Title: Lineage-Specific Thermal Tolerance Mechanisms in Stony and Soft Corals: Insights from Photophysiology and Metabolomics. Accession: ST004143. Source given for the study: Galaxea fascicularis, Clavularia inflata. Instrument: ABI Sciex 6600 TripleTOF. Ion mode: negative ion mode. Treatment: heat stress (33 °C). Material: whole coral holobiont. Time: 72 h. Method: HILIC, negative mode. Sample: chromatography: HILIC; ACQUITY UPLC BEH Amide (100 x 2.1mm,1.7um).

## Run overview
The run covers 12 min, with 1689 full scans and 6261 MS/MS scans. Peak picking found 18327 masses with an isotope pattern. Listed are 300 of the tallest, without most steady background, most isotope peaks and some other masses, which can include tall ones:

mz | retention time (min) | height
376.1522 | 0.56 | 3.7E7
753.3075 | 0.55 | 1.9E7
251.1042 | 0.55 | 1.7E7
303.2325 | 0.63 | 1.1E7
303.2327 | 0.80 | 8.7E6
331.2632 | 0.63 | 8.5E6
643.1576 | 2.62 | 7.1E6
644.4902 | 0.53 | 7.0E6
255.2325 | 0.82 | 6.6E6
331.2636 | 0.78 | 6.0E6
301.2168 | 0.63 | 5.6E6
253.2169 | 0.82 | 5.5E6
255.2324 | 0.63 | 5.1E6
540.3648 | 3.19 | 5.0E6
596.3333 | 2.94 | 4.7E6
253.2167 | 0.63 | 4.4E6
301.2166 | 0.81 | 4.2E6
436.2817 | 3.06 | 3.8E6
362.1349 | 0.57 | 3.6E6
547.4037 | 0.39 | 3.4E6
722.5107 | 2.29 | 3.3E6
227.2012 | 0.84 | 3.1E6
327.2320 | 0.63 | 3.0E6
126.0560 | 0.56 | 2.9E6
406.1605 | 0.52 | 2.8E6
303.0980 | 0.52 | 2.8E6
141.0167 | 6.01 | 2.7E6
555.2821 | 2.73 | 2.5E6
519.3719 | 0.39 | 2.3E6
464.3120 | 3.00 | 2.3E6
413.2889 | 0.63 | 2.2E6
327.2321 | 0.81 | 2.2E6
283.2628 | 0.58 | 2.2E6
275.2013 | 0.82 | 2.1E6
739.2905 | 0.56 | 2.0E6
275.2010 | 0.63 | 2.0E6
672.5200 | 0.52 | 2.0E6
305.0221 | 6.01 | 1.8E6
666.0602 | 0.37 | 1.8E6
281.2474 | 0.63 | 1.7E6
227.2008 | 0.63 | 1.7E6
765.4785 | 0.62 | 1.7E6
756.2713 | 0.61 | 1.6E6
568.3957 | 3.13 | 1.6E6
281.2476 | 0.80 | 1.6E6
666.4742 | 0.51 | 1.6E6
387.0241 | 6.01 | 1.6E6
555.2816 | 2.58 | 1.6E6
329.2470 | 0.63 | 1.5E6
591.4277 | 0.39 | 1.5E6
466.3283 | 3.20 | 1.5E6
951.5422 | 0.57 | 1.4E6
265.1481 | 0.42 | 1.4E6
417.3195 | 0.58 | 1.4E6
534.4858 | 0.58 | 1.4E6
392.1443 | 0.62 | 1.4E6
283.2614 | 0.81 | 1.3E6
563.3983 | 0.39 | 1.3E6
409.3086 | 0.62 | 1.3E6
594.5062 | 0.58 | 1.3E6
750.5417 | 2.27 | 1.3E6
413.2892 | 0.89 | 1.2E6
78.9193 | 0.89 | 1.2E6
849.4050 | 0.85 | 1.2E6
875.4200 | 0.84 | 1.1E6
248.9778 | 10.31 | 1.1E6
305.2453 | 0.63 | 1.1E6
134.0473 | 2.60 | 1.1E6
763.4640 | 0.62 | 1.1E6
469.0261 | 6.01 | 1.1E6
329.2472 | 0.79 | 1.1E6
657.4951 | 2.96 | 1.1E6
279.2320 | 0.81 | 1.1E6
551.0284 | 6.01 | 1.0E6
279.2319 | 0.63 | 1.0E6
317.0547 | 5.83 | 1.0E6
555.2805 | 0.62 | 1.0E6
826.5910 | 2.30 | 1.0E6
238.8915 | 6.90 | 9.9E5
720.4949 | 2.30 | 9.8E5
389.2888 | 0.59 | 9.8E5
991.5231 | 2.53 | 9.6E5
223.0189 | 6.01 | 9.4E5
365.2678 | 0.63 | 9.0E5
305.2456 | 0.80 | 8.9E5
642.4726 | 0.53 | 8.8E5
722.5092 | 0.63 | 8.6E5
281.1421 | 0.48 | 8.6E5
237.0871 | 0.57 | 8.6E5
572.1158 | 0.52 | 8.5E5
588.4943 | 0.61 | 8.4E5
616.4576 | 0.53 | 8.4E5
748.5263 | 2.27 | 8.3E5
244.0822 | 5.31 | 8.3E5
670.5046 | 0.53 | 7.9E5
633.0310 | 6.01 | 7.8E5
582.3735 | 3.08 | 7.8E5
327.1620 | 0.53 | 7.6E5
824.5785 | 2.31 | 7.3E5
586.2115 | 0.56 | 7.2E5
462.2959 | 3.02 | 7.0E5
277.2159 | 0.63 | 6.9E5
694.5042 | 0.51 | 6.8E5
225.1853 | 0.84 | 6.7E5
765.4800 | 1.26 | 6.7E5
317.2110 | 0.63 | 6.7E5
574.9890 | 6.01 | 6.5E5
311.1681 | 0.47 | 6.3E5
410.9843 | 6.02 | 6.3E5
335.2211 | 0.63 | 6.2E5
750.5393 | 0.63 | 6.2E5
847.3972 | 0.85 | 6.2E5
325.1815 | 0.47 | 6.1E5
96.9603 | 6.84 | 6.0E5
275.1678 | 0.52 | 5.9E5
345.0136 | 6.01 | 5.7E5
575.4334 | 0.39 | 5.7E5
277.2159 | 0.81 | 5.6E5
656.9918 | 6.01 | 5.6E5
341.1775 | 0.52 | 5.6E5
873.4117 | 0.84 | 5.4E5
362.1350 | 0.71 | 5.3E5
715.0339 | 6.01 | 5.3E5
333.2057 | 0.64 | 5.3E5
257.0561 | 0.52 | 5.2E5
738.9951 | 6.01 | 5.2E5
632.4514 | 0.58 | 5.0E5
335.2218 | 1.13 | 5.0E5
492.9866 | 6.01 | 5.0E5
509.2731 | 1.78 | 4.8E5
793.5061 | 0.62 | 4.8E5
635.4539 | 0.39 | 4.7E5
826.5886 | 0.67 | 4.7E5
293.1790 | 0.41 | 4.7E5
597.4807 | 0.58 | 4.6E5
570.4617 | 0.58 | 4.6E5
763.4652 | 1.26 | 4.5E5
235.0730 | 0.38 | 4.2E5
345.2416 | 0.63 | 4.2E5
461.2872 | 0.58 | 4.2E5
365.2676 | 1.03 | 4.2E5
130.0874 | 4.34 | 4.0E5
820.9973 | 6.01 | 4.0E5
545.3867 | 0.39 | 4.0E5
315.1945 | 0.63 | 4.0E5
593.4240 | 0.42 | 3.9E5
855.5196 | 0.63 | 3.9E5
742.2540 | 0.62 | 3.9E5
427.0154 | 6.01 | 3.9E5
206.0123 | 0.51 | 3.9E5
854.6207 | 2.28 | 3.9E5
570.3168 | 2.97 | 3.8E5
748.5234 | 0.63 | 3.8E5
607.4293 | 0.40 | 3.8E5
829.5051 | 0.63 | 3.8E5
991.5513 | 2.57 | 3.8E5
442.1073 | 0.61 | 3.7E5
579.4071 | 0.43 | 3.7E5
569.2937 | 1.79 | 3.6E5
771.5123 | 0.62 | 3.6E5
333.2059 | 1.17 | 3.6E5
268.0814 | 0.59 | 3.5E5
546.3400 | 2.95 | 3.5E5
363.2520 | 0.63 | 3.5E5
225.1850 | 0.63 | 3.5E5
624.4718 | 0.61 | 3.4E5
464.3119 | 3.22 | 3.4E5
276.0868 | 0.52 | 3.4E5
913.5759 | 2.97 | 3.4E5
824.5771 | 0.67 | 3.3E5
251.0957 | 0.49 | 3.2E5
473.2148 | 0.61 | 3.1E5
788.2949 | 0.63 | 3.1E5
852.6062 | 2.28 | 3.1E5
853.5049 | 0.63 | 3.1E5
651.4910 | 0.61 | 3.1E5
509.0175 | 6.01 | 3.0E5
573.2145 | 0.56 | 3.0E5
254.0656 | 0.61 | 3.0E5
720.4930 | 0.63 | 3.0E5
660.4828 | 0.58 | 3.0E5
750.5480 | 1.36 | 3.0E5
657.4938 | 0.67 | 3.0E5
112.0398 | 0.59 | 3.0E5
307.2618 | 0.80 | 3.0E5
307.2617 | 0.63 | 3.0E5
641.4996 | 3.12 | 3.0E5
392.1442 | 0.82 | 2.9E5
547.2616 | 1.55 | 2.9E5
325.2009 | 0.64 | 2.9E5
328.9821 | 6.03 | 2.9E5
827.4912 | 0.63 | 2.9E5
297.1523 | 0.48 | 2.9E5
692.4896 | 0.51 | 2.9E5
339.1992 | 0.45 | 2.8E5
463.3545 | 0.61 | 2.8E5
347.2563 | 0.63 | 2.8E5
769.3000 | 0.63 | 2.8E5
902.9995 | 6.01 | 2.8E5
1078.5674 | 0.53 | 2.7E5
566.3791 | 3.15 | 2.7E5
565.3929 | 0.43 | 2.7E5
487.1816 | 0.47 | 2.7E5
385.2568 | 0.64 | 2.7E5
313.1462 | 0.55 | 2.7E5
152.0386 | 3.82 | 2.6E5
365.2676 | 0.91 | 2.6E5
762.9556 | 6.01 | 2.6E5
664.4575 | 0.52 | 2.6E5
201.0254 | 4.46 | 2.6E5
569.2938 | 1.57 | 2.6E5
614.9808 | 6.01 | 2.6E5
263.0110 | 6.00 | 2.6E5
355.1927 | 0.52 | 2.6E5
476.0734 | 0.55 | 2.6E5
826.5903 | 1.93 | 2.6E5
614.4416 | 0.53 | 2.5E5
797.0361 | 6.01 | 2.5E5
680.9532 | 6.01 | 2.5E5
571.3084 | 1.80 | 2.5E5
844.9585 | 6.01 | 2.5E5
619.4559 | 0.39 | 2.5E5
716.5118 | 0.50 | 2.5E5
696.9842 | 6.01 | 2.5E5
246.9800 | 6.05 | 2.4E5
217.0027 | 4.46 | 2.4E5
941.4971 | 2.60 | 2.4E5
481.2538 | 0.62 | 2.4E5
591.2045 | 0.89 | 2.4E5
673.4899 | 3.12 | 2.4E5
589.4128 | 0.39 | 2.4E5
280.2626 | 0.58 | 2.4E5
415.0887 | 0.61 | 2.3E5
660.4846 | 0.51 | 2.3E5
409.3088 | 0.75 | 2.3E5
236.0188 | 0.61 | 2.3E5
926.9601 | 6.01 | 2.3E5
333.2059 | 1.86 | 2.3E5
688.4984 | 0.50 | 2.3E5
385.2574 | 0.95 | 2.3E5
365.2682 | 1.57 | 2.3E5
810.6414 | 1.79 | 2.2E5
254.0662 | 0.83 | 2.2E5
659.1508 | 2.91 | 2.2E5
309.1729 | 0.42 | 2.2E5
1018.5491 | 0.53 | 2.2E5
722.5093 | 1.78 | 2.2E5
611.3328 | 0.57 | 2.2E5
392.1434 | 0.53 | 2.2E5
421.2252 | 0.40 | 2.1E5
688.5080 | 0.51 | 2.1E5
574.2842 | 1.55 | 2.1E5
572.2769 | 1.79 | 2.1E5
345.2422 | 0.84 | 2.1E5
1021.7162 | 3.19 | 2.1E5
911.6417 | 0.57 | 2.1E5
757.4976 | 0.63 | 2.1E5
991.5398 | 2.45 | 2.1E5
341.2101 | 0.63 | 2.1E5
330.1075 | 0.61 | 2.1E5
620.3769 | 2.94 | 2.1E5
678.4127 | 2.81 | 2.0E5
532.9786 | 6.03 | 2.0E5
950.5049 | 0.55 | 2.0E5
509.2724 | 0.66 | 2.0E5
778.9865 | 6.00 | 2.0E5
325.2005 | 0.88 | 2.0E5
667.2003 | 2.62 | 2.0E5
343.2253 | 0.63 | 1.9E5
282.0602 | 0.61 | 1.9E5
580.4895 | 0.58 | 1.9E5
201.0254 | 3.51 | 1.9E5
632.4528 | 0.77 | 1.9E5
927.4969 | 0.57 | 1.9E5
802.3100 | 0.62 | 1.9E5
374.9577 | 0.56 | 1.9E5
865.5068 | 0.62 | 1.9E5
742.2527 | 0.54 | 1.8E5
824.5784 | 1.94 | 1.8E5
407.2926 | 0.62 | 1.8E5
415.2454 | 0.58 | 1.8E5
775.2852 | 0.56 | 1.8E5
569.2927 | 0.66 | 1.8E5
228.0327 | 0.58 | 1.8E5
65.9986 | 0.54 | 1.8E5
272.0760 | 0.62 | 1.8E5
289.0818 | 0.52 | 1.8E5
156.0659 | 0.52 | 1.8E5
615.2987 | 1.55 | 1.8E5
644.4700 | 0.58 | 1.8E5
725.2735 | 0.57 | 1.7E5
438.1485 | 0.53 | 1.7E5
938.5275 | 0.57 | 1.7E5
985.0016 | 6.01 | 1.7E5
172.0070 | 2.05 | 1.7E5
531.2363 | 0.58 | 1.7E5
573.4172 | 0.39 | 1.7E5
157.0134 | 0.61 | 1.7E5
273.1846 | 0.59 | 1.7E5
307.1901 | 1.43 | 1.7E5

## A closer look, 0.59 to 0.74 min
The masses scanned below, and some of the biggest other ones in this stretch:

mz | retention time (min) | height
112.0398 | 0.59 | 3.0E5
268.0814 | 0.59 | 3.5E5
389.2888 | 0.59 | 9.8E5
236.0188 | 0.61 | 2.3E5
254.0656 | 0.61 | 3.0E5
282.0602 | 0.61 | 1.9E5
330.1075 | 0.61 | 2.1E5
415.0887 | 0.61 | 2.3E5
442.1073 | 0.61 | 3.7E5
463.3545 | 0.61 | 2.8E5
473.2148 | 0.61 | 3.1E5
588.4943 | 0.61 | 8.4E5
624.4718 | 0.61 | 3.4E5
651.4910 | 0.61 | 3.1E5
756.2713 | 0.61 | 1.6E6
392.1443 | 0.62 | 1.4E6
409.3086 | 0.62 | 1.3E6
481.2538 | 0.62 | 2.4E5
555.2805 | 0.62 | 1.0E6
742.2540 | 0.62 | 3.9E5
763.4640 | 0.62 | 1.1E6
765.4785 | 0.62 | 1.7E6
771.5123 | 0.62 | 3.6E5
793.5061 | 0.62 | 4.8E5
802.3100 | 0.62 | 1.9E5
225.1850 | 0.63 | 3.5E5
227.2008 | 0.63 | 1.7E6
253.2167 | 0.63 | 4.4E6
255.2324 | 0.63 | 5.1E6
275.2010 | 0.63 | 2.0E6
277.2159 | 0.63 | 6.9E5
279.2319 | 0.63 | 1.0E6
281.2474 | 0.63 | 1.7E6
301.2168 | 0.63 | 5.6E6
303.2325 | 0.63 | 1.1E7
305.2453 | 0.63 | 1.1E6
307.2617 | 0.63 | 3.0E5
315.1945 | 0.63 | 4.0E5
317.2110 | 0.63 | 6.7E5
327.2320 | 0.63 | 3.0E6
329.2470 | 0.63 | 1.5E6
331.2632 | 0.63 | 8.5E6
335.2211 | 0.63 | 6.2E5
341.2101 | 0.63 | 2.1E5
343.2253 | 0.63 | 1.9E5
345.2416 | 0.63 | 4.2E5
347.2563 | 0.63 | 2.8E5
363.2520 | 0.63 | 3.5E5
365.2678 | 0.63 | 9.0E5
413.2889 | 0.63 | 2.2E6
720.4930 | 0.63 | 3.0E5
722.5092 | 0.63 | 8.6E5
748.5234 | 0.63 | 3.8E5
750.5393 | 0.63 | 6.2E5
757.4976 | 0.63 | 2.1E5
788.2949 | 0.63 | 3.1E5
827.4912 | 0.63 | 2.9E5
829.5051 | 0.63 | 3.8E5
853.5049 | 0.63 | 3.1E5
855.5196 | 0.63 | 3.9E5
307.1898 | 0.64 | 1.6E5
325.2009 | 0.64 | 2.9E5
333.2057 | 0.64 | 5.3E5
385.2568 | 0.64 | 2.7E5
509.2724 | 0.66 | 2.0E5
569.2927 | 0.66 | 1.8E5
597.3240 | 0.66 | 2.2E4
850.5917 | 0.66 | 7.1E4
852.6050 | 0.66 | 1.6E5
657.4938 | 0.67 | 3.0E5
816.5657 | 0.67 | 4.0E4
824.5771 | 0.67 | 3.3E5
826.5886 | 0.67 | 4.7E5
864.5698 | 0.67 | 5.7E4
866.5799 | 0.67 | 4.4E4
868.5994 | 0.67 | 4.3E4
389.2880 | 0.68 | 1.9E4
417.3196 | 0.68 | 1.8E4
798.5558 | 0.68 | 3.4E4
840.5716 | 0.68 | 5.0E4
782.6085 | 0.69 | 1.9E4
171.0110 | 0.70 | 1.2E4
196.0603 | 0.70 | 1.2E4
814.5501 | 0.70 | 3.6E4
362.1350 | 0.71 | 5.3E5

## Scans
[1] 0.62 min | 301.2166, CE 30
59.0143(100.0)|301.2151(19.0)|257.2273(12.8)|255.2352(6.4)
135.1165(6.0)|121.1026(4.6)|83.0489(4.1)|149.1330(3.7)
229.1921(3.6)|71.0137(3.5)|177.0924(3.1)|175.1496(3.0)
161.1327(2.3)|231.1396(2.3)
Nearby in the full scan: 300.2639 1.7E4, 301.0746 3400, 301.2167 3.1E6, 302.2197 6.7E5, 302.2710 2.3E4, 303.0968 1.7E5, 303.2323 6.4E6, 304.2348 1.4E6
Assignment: Tentatively the lipid FA 20:5 (C20H30O2, [M-H]-). Estimated probability 0.58.
Peak formulas, by exact mass: 301.2151 C20H29O2- (precursor) | 257.2273 C19H29- (loss of CO2) | 121.1026 C9H13- (loss of C11H16O2) | 59.0143 C2H3O2-

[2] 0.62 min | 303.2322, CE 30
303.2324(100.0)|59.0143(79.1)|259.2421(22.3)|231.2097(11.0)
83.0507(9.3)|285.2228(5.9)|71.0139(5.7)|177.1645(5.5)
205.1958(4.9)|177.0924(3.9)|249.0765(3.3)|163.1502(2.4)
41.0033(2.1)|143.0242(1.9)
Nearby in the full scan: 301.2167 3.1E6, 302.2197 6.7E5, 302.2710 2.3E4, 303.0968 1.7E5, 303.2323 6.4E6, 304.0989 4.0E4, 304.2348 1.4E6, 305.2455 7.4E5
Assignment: The ion is C20H31O2-. Estimated probability 1.00. Class: Fatty Acyls. May be an in-source fragment.
Peak formulas, by exact mass: 303.2324 C20H31O2- (precursor) | 285.2228 C20H29O- (loss of H2O) | 259.2421 C19H31- (loss of CO2) | 205.1958 C15H25- (loss of C5H6O2) | 177.1645 C13H21- (loss of C7H10O2) | 177.0924 C11H13O2- (loss of C9H18) | 83.0507 C5H7O- | 71.0139 C3H3O2- | 59.0143 C2H3O2-

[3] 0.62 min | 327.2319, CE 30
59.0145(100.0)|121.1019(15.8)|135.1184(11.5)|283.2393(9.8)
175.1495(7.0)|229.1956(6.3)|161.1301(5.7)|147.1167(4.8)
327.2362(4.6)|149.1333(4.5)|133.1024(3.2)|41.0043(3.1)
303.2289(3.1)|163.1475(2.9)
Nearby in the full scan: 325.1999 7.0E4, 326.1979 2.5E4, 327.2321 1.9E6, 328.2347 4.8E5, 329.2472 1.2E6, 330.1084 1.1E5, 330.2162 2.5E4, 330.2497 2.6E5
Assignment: Tentatively the lipid FA 22:6 (C22H32O2, [M-H]-). Estimated probability 0.51.
Peak formulas, by exact mass: 327.2362 C22H31O2- (precursor) | 229.1956 C17H25- (loss of C5H6O2) | 175.1495 C13H19- (loss of C9H12O2) | 149.1333 C11H17- (loss of C11H14O2) | 147.1167 C11H15- (loss of C11H16O2) | 135.1184 C10H15- (loss of C12H16O2) | 121.1019 C9H13- | 59.0145 C2H3O2-

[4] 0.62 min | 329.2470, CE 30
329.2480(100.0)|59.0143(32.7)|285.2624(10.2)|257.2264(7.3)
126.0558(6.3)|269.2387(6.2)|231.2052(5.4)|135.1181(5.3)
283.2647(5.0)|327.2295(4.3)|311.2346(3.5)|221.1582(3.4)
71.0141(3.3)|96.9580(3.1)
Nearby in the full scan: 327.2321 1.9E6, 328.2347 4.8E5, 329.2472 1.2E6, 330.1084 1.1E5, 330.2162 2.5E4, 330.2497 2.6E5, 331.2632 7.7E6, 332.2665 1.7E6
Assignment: Ion C22H33O2-, likely [M-H]- of C22H34O2; structure open. Estimated probability 0.89.
Peak formulas, by exact mass: 329.2480 C22H33O2- (precursor) | 257.2264 C19H29- (loss of C3H4O2) | 135.1181 C10H15- (loss of C12H18O2) | 71.0141 C3H3O2- | 59.0143 C2H3O2-

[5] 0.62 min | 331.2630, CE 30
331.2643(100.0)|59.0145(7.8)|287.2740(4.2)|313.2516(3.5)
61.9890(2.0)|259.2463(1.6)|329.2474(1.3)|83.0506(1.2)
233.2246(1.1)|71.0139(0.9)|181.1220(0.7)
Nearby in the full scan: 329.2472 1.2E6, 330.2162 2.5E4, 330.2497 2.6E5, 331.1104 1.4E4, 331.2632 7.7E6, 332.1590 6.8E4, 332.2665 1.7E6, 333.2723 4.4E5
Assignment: The ion is C22H35O2-. Estimated probability 1.00. Class: Fatty Acyls.
Peak formulas, by exact mass: 331.2643 C22H35O2- (precursor) | 313.2516 C22H33O- (loss of H2O) | 287.2740 C21H35- (loss of CO2) | 181.1220 C11H17O2- (loss of C11H18) | 83.0506 C5H7O- | 71.0139 C3H3O2- | 59.0145 C2H3O2-

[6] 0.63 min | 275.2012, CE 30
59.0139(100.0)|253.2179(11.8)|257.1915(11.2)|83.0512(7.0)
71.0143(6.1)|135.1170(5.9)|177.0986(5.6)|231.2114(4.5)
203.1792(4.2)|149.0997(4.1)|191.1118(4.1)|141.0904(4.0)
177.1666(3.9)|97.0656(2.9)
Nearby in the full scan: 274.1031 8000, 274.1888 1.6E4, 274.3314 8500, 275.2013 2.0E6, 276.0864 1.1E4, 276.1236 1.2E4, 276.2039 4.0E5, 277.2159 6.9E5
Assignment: The ion is C18H27O2-. Estimated probability 0.99. Class: Fatty Acyls.
Peak formulas, by exact mass: 257.1915 C18H25O- (loss of H2O) | 231.2114 C17H27- (loss of CO2) | 203.1792 C15H23- (loss of C3H4O2) | 135.1170 C10H15- (loss of C8H12O2) | 71.0143 C3H3O2- | 59.0139 C2H3O2-

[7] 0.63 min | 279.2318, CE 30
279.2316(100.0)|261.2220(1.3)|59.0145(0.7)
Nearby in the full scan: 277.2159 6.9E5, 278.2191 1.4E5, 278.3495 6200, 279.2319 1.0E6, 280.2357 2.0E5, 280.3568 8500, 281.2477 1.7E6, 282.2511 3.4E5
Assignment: The ion is C18H31O2-. Estimated probability 1.00. Class: Fatty Acyls. May be an in-source fragment.
Peak formulas, by exact mass: 279.2316 C18H31O2- (precursor) | 261.2220 C18H29O- (loss of H2O) | 59.0145 C2H3O2-

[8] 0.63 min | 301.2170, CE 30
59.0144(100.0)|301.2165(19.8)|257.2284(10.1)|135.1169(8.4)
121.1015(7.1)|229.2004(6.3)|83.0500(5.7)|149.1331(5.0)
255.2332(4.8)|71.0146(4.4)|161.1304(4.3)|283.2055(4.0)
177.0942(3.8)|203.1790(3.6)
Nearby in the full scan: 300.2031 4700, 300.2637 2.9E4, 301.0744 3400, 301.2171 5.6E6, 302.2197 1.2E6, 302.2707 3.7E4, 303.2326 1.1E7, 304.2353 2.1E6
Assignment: Tentatively the lipid FA 20:5 (C20H30O2, [M-H]-). Estimated probability 0.57.
Peak formulas, by exact mass: 301.2165 C20H29O2- (precursor) | 257.2284 C19H29- (loss of CO2) | 149.1331 C11H17- (loss of C9H12O2) | 135.1169 C10H15- (loss of C10H14O2) | 121.1015 C9H13- (loss of C11H16O2) | 83.0500 C5H7O- | 71.0146 C3H3O2- | 59.0144 C2H3O2-

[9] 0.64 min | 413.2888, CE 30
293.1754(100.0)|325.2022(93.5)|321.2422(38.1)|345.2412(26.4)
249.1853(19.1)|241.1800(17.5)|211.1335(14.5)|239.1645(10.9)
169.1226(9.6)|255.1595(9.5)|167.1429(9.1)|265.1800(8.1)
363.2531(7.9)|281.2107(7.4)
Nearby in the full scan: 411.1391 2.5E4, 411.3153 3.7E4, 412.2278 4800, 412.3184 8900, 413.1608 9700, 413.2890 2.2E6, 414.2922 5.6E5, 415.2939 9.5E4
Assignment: Best ion formula, uncertain: C23H41O6-. Estimated probability 0.59.
Peak formulas, by exact mass: 363.2531 C22H35O4- | 345.2412 C22H33O3- | 325.2022 C18H29O5- (loss of C5H12O) | 321.2422 C20H33O3- (loss of C3H8O3) | 281.2107 C17H29O3- (loss of C6H12O3) | 265.1800 C16H25O3- (loss of C7H16O3) | 255.1595 C14H23O4- (loss of C9H18O2) | 249.1853 C16H25O2- (loss of C7H16O4) | 241.1800 C14H25O3- (loss of C9H16O3) | 239.1645 C14H23O3- (loss of C9H18O3) | 211.1335 C12H19O3- | 169.1226 C10H17O2- | 167.1429 C11H19O-

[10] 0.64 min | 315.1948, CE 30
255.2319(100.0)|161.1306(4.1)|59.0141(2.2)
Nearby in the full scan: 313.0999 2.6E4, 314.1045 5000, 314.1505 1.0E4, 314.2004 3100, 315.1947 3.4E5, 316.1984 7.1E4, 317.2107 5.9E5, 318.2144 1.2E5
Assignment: Best ion formula, uncertain: C20H27O3-. Another ion of the same compound would help confirm this. Some main peaks are unassigned, so the spectrum may be mixed.

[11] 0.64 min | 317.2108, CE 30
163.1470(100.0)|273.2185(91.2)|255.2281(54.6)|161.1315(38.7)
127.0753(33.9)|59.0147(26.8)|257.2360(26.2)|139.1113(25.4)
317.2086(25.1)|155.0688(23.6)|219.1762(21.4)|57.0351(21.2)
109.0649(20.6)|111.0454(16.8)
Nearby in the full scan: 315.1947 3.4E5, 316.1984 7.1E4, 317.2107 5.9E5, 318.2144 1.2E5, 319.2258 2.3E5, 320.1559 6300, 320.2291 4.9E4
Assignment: The ion is C20H29O3-. Another ion of the same compound would help confirm this.

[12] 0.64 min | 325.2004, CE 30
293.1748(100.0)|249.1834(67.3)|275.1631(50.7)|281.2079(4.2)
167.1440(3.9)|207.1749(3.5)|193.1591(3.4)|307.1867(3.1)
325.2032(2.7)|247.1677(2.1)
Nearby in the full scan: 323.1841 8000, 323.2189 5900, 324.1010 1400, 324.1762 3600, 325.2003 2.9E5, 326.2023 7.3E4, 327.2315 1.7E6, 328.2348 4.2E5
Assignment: Elutes with scan 9, whose fragments include this mass, so it may be a piece broken off in the ion source. Without that clue: Ion C18H29O5-, likely [M-H]- of C18H30O5; structure open. Estimated probability 0.99.
Candidates for C18H30O5 [M-H]-, with the chance of each: 11-(2-methoxy-3,4-dimethyl-5-oxofuran-2-yl)undecanoic acid, COC1(CCCCCCCCCCC(=O)O)OC(=O)C(C)=C1C (19%) | COC(=O)CCCCCCCCCCC1(O)OC(=O)C(C)=C1C (5%) | CCC=C(C)C=CCCCC1(OC)CC(C)C(CC(=O)O)OO1 (3%) | not listed (73%)
Peak formulas, by exact mass: 325.2032 C18H29O5- (precursor) | 293.1748 C17H25O4- (loss of CH4O) | 275.1631 C17H23O3-

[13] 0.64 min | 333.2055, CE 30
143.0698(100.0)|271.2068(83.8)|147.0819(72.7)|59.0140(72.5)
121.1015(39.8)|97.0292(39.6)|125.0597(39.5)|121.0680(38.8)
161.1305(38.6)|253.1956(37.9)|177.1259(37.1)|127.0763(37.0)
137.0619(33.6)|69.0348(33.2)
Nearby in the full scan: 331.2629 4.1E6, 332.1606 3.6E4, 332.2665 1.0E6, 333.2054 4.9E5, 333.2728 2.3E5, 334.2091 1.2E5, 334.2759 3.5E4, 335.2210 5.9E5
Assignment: Ion C20H29O4-, likely [M-H]- of C20H30O4; structure open. Estimated probability 0.98.
Peak formulas, by exact mass: 271.2068 C19H27O- (loss of CH2O3) | 253.1956 C19H25- (loss of CH4O4) | 147.0819 C10H11O- (loss of C10H18O3) | 127.0763 C7H11O2- | 125.0597 C7H9O2- | 121.1015 C9H13- | 97.0292 C5H5O2- | 69.0348 C4H5O- | 59.0140 C2H3O2-

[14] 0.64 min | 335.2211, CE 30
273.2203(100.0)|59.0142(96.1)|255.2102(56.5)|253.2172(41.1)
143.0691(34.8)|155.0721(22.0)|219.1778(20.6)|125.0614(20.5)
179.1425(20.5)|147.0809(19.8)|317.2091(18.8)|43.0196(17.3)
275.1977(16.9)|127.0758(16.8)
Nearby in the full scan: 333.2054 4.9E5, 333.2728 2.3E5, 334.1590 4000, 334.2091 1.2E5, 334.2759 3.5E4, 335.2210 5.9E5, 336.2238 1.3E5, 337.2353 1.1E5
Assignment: The ion is C20H31O4-. Estimated probability 1.00. Class: Fatty Acyls.
Peak formulas, by exact mass: 273.2203 C19H29O- (loss of CH2O3) | 255.2102 C19H27- (loss of CH4O4) | 253.2172 C16H29O2- (loss of C4H2O2) | 155.0721 C8H11O3- (loss of C12H20O) | 147.0809 C10H11O- (loss of C10H20O3) | 127.0758 C7H11O2- | 125.0614 C7H9O2- | 59.0142 C2H3O2- | 43.0196 C2H3O-

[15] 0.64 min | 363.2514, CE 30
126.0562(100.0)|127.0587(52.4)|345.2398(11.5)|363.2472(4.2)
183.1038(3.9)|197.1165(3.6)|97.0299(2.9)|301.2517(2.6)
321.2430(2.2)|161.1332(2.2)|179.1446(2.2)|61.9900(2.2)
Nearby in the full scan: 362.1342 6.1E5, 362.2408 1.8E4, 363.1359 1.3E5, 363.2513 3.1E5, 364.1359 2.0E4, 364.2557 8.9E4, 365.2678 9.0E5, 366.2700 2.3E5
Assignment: The ion is C22H35O4-. This scan alone may not settle the call. Some main peaks are unassigned, so the spectrum may be mixed.

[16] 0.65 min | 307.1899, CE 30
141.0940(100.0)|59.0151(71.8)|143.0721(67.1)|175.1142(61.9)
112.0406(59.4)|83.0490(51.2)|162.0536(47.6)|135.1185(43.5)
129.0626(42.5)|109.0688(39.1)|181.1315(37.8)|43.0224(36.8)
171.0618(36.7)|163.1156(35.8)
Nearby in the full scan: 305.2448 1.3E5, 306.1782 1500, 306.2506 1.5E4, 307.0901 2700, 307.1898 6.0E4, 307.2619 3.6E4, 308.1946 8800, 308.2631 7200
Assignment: Best ion formula, uncertain: C18H27O4-.

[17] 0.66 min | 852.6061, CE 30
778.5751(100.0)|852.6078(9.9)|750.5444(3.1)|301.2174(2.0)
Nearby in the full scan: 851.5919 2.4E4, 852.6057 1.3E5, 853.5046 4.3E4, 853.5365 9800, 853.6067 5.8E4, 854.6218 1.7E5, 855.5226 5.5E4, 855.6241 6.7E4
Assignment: Likely the lipid PC O-38:5 (C46H84NO7P, [M+CH3COO]-). Estimated probability 0.78.
Peak formulas, by exact mass: 852.6078 C48H87NO9P- (precursor) | 778.5751 C45H81NO7P- (loss of C3H6O2)

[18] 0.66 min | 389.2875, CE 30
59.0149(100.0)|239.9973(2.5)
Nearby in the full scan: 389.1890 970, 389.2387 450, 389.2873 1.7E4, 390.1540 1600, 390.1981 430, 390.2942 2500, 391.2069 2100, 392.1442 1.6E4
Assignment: Best ion formula, uncertain: C21H41O6-. This scan alone may not settle the call.

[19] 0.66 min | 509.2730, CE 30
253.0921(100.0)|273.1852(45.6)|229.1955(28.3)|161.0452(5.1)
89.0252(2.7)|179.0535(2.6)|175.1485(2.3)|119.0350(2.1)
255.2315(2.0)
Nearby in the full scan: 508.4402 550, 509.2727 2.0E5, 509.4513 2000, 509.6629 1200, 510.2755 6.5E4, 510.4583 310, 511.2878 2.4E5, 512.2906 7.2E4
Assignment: Likely the lipid MGMG 18:5 (C27H42O9, [M-H]-). Estimated probability 0.80.
Peak formulas, by exact mass: 273.1852 C18H25O2- | 253.0921 C9H17O8- | 229.1955 C17H25- | 161.0452 C6H9O5-

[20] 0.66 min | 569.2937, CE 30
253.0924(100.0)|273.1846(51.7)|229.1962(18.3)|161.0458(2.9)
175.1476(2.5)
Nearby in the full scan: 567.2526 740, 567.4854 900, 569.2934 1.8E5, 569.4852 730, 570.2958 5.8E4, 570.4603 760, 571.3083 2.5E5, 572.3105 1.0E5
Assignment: Elutes with scan 19, and together they fit one molecule, C27H42O9, as [M-H]- there and [M+CH3COO]- here. Tentatively the lipid MGMG 18:5 (C27H42O9, [M+CH3COO]-). Estimated probability 0.57.
Peak formulas, by exact mass: 273.1846 C18H25O2- | 253.0924 C9H17O8- | 229.1962 C17H25-

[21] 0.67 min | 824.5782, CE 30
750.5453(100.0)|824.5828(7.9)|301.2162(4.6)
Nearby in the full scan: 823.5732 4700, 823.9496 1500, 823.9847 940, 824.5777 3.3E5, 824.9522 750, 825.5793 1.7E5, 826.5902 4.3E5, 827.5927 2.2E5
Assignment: Ion C46H83NO9P-, likely [M+CH3COO]- of C44H80NO7P; structure open. Estimated probability 0.90. Class: Glycerophospholipids.
Peak formulas, by exact mass: 824.5828 C46H83NO9P- (precursor) | 750.5453 C43H77NO7P- (loss of C3H6O2) | 301.2162 C20H29O2-

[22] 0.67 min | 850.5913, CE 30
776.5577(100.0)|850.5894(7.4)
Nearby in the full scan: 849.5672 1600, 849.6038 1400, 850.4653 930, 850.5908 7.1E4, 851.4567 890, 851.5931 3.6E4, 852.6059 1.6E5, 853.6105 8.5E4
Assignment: Likely the lipid PC O-38:6 (C46H82NO7P, [M+CH3COO]-). Estimated probability 0.88.
Peak formulas, by exact mass: 850.5894 C48H85NO9P- (precursor) | 776.5577 C45H79NO7P- (loss of C3H6O2)

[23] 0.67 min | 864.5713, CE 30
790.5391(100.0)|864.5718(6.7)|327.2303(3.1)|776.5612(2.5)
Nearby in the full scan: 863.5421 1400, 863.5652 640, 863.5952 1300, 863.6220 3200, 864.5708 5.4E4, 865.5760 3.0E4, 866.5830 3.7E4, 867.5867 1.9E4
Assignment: The ion is C48H83NO10P-. Estimated probability 0.97. Class: Glycerophospholipids.
Peak formulas, by exact mass: 864.5718 C48H83NO10P- (precursor) | 790.5391 C45H77NO8P- (loss of C3H6O2)

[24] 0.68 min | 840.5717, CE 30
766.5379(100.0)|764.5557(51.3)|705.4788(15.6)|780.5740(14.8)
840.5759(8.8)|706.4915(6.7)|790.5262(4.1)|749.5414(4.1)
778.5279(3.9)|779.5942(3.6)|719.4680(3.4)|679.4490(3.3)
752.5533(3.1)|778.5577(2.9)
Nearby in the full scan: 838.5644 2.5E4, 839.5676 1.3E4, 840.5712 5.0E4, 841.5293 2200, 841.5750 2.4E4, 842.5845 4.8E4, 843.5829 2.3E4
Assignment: Likely the lipid PC O-36:5;O (C44H80NO8P, [M+CH3COO]-). This scan alone may not settle the call. Estimated probability 0.76.
Peak formulas, by exact mass: 840.5759 C46H83NO10P- (precursor) | 766.5379 C43H77NO8P- (loss of C3H6O2)

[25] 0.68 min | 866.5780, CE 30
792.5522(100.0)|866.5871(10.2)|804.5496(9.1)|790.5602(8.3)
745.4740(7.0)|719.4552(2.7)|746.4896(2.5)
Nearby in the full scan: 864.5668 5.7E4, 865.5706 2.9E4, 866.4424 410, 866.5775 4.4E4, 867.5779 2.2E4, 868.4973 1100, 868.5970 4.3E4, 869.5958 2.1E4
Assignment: Tentatively the lipid PC 38:6 (C46H80NO8P, [M+CH3COO]-). What was isolated is the M+2 isotope of that ion. Estimated probability 0.65.

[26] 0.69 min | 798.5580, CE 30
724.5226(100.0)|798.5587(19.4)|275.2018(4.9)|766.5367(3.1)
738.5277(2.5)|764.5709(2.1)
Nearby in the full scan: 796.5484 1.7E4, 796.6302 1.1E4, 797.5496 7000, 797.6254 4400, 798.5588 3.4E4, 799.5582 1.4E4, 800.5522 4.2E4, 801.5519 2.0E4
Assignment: The ion is C44H81NO9P-.

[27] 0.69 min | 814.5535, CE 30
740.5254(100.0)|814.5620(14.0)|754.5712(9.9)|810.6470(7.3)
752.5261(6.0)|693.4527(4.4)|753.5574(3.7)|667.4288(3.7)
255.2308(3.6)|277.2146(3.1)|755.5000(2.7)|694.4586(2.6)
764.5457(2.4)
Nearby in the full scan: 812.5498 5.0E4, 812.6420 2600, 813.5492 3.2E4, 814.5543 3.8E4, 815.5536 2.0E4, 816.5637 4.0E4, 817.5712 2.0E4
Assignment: Best ion formula, uncertain: C44H81NO10P-. Estimated probability 0.85. Class: Glycerophospholipids.
Peak formulas, by exact mass: 814.5620 C44H81NO10P- (precursor) | 740.5254 C41H75NO8P- (loss of C3H6O2)

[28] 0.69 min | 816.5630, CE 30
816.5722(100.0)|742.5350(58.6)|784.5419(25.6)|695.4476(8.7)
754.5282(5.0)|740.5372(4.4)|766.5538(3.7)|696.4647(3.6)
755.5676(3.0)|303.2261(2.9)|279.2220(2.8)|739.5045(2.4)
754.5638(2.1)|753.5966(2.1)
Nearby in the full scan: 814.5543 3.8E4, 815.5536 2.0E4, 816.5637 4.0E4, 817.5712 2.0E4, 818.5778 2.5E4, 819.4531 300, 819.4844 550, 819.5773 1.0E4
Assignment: Best ion formula, uncertain: C44H81NO10P-. What was isolated is the M+2 isotope of that ion. Estimated probability 0.56.

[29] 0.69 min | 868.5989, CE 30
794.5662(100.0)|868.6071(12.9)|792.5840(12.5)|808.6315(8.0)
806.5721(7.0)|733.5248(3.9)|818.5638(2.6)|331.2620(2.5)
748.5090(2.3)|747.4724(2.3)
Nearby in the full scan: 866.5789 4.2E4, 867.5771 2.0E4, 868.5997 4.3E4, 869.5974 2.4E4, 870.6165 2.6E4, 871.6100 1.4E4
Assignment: Best ion formula, uncertain: C48H87NO10P-. Estimated probability 0.82.
Peak formulas, by exact mass: 868.6071 C48H87NO10P- (precursor) | 806.5721 C46H81NO8P- (loss of C2H6O2) | 794.5662 C45H81NO8P- (loss of C3H6O2)

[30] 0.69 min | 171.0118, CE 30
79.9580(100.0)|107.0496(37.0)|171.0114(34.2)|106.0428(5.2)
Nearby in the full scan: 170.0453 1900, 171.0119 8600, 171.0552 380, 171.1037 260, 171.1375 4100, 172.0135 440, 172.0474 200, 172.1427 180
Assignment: [M-H]- of C7H8O3S, probably p-Toluenesulfonic acid, Cc1ccc(S(=O)(=O)O)cc1. Estimated probability 0.80. Class: Benzene and substituted derivatives.
Candidates for C7H8O3S [M-H]-, with the chance of each: p-Toluenesulfonic acid, Cc1ccc(S(=O)(=O)O)cc1 (80%) | 2-Methylbenzenesulfonic acid, Cc1ccccc1S(=O)(=O)O (9%) | not listed (11%)
Peak formulas, by exact mass: 171.0114 C7H7O3S- (precursor) | 107.0496 C7H7O- (loss of O2S)

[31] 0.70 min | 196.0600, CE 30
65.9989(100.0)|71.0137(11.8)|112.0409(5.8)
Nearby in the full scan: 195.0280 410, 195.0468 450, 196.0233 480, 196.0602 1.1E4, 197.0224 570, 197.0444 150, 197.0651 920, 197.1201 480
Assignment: Best ion formula, uncertain: C9H10NO4-. Another ion of the same compound would help confirm this. Estimated probability 0.83.
Peak formulas, by exact mass: 112.0409 C5H6NO2- (loss of C4H4O2) | 71.0137 C3H3O2- (loss of C6H7NO2) | 65.9989 C3NO- (loss of C6H10O3)

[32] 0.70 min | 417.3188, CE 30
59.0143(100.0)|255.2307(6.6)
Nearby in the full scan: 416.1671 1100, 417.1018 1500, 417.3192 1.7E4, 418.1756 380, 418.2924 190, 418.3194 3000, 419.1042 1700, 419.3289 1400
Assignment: Best ion formula, uncertain: C23H45O6-. This scan alone may not settle the call. Estimated probability 0.88.
Peak formulas, by exact mass: 59.0143 C2H3O2-

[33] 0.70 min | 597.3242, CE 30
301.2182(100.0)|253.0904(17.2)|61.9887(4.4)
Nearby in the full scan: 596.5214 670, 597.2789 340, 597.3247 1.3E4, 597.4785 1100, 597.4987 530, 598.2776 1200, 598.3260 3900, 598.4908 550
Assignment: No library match. No confident formula.

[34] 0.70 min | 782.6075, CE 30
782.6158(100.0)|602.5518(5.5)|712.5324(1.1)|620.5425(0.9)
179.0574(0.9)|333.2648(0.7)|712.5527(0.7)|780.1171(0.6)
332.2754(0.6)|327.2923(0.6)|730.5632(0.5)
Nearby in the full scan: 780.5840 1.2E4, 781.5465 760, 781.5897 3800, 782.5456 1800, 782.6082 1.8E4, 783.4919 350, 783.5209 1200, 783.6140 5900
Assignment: Likely the lipid HexCer 39:2;O3 (C45H85NO9, [M-H]-). This scan alone may not settle the call. Estimated probability 0.73.
Peak formulas, by exact mass: 782.6158 C45H84NO9- (precursor) | 730.5632 C44H76NO7- | 712.5527 C44H74NO6- | 712.5324 C40H74NO9- (loss of C5H10) | 602.5518 C39H72NO3- (loss of C6H12O6) | 333.2648 C18H37O5- | 327.2923 C23H37N-• | 179.0574 C9H9NO3-•

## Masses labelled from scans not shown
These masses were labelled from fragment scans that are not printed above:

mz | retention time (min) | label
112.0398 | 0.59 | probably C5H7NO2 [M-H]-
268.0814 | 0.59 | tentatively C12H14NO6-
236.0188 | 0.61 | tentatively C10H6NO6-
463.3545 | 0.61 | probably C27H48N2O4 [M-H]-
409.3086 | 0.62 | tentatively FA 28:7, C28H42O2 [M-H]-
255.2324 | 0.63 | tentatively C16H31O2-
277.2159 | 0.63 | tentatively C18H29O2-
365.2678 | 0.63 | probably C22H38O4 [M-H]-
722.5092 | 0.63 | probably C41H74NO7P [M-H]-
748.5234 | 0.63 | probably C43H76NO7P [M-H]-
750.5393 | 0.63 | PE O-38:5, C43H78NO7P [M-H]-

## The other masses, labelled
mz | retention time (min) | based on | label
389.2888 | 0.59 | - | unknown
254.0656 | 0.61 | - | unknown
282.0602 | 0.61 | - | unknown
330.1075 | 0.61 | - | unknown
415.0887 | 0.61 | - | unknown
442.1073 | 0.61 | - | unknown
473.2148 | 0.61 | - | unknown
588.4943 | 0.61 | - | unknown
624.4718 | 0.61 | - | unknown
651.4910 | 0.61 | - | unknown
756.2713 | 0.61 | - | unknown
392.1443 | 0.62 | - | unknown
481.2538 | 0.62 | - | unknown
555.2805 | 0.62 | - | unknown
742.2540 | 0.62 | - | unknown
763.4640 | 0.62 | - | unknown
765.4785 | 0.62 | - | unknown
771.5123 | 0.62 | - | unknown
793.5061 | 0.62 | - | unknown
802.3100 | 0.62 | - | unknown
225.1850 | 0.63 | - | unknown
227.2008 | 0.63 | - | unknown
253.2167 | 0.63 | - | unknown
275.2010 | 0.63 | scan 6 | C18H27O2-
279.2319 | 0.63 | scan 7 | C18H31O2-
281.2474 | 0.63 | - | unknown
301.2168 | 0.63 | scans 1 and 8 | tentatively FA 20:5, C20H30O2 [M-H]-
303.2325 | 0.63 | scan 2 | C20H31O2-
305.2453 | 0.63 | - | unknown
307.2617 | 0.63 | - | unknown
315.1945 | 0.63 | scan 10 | tentatively C20H27O3- (the spectrum may be mixed)
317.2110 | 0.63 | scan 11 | probably C20H29O3-
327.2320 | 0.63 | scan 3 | tentatively FA 22:6, C22H32O2 [M-H]-
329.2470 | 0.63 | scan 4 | probably C22H34O2 [M-H]-
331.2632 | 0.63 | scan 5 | C22H35O2-
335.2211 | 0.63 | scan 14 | C20H31O4-
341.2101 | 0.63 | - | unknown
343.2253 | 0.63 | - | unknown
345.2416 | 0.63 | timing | probably an in-source fragment of the molecule that gives 413.2889 (tentatively C23H41O6-)
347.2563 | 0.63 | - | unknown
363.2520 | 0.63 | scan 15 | probably C22H35O4- (the spectrum may be mixed)
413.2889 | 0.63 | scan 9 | tentatively C23H41O6-
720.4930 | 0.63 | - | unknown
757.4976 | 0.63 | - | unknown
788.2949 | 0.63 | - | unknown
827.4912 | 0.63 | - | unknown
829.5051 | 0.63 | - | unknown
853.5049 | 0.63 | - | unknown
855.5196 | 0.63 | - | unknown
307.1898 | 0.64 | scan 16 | tentatively C18H27O4-
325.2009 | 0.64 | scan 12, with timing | C18H29O5-, probably an in-source fragment of the molecule that gives 413.2889 (tentatively C23H41O6-)
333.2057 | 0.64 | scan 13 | probably C20H30O4 [M-H]-
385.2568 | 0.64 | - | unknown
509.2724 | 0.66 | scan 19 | likely MGMG 18:5, C27H42O9 [M-H]-
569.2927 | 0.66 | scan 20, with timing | probably [M+CH3COO]- of the molecule that gives 509.2724 (likely MGMG 18:5)
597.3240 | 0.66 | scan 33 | unknown
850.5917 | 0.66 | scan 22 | likely PC O-38:6, C46H82NO7P [M+CH3COO]-
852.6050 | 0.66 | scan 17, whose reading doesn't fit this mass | unknown
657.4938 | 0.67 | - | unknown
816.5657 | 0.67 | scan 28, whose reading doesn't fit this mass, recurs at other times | unknown (perhaps background, or a peak's tail)
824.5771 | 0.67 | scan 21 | probably C44H80NO7P [M+CH3COO]-
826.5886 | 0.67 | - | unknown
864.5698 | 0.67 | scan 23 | C48H83NO10P-
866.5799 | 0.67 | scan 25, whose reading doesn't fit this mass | unknown
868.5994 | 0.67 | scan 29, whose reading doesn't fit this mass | unknown
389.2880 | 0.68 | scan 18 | tentatively C21H41O6-
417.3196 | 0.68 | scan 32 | tentatively C23H45O6-
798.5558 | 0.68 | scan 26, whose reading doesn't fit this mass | unknown
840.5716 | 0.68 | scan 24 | likely PC O-36:5;O, C44H80NO8P [M+CH3COO]-
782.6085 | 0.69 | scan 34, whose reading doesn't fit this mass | unknown
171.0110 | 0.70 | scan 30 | likely p-Toluenesulfonic acid, C7H8O3S [M-H]-, usually a lab contaminant
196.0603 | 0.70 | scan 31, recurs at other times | tentatively C9H10NO4- (perhaps background, or a peak's tail)
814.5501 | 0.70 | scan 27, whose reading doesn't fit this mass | unknown
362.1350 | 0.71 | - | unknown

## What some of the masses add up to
- At 0.66 min, 2 masses probably come from one molecule, likely MGMG 18:5 (C27H42O9): 509.2724 [M-H]- and 569.2927 [M+CH3COO]-.